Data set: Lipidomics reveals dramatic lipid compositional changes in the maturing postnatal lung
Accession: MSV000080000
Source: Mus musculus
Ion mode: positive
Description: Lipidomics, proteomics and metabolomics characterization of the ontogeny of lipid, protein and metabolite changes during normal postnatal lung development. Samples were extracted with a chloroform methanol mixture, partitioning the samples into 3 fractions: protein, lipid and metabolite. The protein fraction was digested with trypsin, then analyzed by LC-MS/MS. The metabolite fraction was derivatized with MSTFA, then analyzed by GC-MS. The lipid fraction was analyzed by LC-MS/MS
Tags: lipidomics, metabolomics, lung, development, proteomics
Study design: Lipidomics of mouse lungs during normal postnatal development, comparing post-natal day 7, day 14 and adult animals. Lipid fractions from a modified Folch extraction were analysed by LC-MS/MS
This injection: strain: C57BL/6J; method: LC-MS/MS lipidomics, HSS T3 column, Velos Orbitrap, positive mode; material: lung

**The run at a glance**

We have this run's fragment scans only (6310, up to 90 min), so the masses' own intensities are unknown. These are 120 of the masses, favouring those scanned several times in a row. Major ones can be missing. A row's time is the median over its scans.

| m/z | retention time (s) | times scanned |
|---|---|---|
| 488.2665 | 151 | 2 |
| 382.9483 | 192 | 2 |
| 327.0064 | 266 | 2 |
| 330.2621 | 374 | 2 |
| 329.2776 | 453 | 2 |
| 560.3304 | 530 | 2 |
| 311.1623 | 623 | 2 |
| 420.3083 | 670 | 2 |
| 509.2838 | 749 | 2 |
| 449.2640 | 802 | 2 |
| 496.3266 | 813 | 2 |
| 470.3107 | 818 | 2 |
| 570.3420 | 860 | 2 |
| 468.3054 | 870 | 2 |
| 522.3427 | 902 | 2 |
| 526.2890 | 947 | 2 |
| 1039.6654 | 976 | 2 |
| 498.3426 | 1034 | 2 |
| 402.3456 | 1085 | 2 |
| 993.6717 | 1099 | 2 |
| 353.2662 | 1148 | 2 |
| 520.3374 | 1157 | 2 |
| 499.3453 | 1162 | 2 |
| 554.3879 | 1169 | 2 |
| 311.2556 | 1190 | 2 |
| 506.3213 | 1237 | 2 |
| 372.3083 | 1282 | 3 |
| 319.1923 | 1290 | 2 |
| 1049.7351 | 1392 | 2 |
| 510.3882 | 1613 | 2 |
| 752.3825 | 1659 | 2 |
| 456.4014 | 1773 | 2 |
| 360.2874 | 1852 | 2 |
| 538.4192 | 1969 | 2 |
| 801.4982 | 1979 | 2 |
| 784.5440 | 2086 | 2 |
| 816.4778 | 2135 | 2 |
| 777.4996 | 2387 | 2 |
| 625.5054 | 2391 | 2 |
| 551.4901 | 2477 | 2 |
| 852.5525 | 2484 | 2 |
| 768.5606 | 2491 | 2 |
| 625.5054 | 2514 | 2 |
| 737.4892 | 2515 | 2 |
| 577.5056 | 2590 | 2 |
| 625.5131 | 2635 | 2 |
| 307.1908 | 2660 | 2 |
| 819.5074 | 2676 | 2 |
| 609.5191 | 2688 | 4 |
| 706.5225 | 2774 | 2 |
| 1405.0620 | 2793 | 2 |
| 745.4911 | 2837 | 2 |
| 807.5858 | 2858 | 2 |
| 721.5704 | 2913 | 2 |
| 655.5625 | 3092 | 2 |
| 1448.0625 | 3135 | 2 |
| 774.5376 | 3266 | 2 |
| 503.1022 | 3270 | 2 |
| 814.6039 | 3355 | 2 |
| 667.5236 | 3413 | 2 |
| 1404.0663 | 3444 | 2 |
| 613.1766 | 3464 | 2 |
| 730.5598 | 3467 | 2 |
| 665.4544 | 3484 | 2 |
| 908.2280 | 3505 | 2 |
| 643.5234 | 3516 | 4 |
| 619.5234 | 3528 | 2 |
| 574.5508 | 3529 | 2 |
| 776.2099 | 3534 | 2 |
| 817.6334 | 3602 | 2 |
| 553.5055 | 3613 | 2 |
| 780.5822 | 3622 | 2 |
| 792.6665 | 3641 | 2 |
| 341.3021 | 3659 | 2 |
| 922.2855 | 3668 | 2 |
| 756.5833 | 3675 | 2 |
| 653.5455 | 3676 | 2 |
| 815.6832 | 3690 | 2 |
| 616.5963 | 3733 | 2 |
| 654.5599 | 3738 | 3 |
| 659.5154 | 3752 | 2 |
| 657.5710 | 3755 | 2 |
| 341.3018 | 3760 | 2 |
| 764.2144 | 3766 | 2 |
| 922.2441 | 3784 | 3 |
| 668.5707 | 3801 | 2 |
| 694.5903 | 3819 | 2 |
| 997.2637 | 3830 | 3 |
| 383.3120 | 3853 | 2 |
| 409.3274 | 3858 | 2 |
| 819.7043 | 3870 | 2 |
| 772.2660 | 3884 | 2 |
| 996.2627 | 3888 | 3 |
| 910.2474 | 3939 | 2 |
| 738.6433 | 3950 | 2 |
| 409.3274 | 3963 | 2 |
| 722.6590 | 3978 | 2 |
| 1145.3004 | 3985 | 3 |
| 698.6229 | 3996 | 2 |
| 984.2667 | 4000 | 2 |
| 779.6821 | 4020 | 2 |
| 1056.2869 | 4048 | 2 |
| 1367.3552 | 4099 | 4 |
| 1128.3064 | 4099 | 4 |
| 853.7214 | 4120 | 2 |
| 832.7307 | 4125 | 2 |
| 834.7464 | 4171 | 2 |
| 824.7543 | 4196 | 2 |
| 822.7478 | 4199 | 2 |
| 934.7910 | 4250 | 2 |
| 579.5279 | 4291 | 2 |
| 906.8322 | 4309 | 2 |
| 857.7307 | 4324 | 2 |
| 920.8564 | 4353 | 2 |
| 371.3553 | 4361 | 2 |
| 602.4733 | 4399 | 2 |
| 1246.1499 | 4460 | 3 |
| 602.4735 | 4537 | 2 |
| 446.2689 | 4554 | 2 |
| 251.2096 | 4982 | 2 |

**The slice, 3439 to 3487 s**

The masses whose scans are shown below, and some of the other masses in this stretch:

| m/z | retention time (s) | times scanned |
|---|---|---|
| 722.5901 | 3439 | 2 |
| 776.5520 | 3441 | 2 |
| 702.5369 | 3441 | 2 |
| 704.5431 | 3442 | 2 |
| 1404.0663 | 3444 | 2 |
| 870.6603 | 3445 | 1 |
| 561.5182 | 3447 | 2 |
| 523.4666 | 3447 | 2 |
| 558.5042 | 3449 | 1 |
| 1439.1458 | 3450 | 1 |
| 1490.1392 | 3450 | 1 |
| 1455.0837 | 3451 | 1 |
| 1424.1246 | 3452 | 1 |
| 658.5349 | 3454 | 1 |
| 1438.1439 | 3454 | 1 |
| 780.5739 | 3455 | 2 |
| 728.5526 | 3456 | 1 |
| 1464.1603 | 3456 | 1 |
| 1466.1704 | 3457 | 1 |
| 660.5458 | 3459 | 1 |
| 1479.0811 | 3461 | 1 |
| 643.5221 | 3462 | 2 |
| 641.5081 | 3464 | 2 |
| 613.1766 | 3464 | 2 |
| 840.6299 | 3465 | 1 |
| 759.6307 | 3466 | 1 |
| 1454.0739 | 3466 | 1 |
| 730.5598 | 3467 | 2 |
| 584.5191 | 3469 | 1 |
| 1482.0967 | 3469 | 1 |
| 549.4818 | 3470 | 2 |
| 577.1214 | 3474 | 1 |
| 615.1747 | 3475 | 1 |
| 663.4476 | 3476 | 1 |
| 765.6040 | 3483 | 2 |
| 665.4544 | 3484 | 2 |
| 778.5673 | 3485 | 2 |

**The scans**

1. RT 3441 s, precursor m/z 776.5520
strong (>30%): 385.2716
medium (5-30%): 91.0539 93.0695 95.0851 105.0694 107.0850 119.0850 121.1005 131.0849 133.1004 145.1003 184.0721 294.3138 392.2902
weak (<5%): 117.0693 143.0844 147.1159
Composition C45H79NO7P+; not identified further. (p = 1.00) Class: Glycerophospholipids.

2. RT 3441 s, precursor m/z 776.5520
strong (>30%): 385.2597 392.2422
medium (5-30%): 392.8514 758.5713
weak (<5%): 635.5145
Tentative composition C45H79NO7P+.

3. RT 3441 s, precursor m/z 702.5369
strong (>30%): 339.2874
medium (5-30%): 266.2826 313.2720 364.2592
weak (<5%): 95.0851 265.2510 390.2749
Assigned product ions: 364.2592 C18H39NO4P+, 339.2874 C21H39O3+, 313.2720 C19H37O3+. Composition C39H77NO7P+; not identified further. (p = 0.99) Class: Glycerophospholipids.

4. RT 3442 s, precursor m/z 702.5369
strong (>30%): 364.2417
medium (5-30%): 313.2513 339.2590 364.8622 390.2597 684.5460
Composition C39H77NO7P+; not identified further. This scan alone may not settle the call.

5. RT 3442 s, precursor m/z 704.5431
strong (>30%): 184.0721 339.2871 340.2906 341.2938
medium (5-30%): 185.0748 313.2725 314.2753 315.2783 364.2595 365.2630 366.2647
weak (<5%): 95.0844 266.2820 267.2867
Tentative composition C39H77NO7P+. What was isolated is the M+2 isotope of that ion. (p = 0.71)

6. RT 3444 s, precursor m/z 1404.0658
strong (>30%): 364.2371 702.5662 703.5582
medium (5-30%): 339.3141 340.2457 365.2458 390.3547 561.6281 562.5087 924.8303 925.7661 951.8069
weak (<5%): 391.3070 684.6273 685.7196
Composition C78H153N2O14P2+; not identified further. Another ion of the same compound would help confirm this. Some main peaks are unassigned, so the spectrum may be mixed.

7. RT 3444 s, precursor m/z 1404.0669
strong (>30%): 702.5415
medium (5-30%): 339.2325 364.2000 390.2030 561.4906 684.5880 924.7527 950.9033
Composition C78H153N2O14P2+; not identified further. Another ion of the same compound would help confirm this. Some main peaks are unassigned, so the spectrum may be mixed.

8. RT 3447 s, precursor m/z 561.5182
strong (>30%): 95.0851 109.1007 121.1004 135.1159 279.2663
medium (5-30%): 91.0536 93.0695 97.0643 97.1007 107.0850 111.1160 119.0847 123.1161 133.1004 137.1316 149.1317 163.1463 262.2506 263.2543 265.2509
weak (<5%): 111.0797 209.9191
Assigned ions: 279.2663 C19H35O+, 121.1004 C9H13+, 109.1007 C8H13+, 95.0851 C7H11+. Likely formula C37H68O3 ([M+H]+, ion C37H69O3+). (p = 0.81)

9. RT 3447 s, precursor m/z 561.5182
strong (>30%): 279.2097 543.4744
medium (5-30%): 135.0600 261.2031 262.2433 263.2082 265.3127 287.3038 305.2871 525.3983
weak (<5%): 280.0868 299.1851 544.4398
Tentative composition C37H69O3+. This scan alone may not settle the call.

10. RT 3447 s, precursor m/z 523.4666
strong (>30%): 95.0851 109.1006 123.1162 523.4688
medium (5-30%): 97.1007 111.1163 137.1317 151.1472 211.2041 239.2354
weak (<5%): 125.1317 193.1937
Assigned ions: 123.1162 C9H15+, 109.1006 C8H13+, 95.0851 C7H11+. Tentative composition C33H63O4+.

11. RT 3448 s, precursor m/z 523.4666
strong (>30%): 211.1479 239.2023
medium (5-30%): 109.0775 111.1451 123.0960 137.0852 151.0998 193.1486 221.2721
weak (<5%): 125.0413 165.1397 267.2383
Composition C33H63O4+; not identified further. This scan alone may not settle the call.

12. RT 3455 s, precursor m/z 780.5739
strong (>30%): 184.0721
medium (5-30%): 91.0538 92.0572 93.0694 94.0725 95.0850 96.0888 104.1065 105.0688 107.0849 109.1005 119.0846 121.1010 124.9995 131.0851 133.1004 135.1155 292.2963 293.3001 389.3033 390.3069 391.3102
Fragments with one fitting formula: 105.0688 C8H9+, 104.1065 C5H14NO+, 95.0850 C7H11+, 93.0694 C7H9+, 91.0538 C7H7+. Formula: undetermined. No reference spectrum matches.

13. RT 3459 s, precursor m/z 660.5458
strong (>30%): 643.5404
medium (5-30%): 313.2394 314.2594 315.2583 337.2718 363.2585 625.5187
Likely inorganic or metal-containing ion. (p = 0.80)

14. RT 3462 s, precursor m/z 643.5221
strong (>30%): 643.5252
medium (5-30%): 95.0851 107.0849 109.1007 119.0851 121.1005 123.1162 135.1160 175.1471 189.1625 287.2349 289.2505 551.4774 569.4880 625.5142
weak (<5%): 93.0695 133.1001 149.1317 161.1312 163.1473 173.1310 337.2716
Neutral losses: H2O to 625.5142. Tentative composition C41H71O5+. (p = 0.68)

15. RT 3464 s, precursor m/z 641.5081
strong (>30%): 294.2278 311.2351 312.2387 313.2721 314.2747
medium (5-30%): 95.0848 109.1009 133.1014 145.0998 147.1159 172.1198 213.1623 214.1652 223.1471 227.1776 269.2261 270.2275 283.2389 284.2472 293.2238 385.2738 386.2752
Fragment formulas: 313.2721 C19H37O3+, 311.2351 C22H31O+, 293.2238 C22H29+, 227.1776 C17H23+, 213.1623 C16H21+, 95.0848 C7H11+. Tentative composition C41H69O5+. (p = 0.85)

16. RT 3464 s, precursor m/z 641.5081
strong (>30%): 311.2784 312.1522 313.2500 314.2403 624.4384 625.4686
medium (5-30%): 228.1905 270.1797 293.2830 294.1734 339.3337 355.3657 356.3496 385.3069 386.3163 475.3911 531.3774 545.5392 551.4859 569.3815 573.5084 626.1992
Tentative composition C41H69O5+. This scan alone may not settle the call. Some main peaks are unassigned, so the spectrum may be mixed.

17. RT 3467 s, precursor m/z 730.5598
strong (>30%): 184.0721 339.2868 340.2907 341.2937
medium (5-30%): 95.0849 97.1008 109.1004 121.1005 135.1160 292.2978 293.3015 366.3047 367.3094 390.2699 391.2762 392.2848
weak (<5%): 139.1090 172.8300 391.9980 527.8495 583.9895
Fragments with one fitting formula: 135.1160 C10H15+, 121.1005 C9H13+, 109.1004 C8H13+, 97.1008 C7H13+, 95.0849 C7H11+. Formula: undetermined. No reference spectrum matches.

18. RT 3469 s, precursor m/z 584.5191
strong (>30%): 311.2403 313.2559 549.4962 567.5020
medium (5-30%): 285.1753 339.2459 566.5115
Tentative composition C35H70NO5+. Some main peaks are unassigned, so the spectrum may be mixed.

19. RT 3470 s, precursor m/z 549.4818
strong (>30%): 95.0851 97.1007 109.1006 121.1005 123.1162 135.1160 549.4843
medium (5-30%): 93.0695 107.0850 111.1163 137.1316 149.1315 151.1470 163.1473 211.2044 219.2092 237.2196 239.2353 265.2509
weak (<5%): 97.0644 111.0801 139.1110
Likely formula C35H66O5 ([M+H-H2O]+, ion C35H65O4+). (p = 0.92) Class: Glycerolipids.

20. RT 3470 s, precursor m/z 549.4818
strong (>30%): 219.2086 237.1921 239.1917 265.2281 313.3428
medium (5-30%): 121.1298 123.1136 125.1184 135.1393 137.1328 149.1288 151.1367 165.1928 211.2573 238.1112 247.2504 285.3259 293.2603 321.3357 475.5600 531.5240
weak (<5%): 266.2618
Composition C35H65O4+; not identified further. This scan alone may not settle the call. Some main peaks are unassigned, so the spectrum may be mixed.

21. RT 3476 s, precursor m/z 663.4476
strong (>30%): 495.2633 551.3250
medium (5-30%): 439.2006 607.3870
Neutral formula C42H63O4P ([M+H]+); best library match Tris(2,4-di-tert-butylphenyl)phosphate, SMILES CC(C)(C)c1ccc(OP(=O)(Oc2ccc(C(C)(C)C)cc2C(C)(C)C)Oc2ccc(C(C)(C)C)cc2C(C)(C)C)c(C(C)(C)C)c1. Belongs to Organic acids and derivatives / Organic phosphoric acids and derivatives.

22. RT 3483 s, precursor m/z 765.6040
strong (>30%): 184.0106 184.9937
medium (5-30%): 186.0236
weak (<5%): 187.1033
Tentative composition C41H86N2O8P+.

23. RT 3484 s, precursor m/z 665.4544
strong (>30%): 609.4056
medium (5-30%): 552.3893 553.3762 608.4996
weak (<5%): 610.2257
Tentative composition C42H64O4P+. What was isolated is the M+2 isotope of that ion. (p = 0.61)

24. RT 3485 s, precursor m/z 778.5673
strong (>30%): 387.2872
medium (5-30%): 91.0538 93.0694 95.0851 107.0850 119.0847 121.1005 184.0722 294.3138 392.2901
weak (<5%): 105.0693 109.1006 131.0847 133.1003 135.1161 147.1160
Composition C45H81NO7P+; not identified further. (p = 1.00) Class: Glycerophospholipids.

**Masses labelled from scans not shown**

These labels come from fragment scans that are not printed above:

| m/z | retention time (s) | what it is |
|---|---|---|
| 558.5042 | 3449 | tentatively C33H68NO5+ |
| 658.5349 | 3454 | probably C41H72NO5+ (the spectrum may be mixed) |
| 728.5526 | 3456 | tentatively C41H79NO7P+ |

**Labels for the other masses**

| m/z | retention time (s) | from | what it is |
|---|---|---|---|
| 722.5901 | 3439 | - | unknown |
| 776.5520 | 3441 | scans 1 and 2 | C45H79NO7P+ |
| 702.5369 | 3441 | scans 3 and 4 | C39H77NO7P+ |
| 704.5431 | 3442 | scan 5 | perhaps an isotope peak of C39H77NO7P+ |
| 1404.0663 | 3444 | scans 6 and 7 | probably C78H153N2O14P2+ (the spectrum may be mixed) |
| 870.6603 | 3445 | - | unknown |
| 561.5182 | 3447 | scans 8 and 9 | probably C37H68O3 [M+H]+ |
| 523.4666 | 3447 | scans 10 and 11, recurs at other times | tentatively C33H63O4+ (perhaps background, or a peak's tail) |
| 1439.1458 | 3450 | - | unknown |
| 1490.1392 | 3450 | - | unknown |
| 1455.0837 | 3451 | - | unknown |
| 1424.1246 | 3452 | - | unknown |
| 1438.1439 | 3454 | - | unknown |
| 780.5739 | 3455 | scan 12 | unknown |
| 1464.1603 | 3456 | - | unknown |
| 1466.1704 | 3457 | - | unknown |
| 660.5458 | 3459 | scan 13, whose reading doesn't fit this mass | unknown |
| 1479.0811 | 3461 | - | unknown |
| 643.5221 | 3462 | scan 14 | tentatively C41H71O5+ |
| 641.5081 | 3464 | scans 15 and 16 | tentatively C41H69O5+ |
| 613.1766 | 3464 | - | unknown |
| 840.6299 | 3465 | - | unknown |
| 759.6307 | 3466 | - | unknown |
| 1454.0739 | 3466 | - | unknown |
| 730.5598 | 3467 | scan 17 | unknown |
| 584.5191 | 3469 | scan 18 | tentatively C35H70NO5+ (the spectrum may be mixed) |
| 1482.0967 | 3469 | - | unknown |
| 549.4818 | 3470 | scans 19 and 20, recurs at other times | probably C35H66O5 [M+H-H2O]+ (perhaps background, or a peak's tail) |
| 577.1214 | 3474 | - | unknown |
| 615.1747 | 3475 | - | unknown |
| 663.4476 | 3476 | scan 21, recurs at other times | putatively Tris(2,4-di-tert-butylphenyl)phosphate, C42H63O4P [M+H]+, usually a lab contaminant (perhaps background, or a peak's tail) |
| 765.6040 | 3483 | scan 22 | tentatively C41H86N2O8P+ |
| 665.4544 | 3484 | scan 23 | perhaps an isotope peak of C42H64O4P+ |
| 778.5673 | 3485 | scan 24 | C45H81NO7P+ |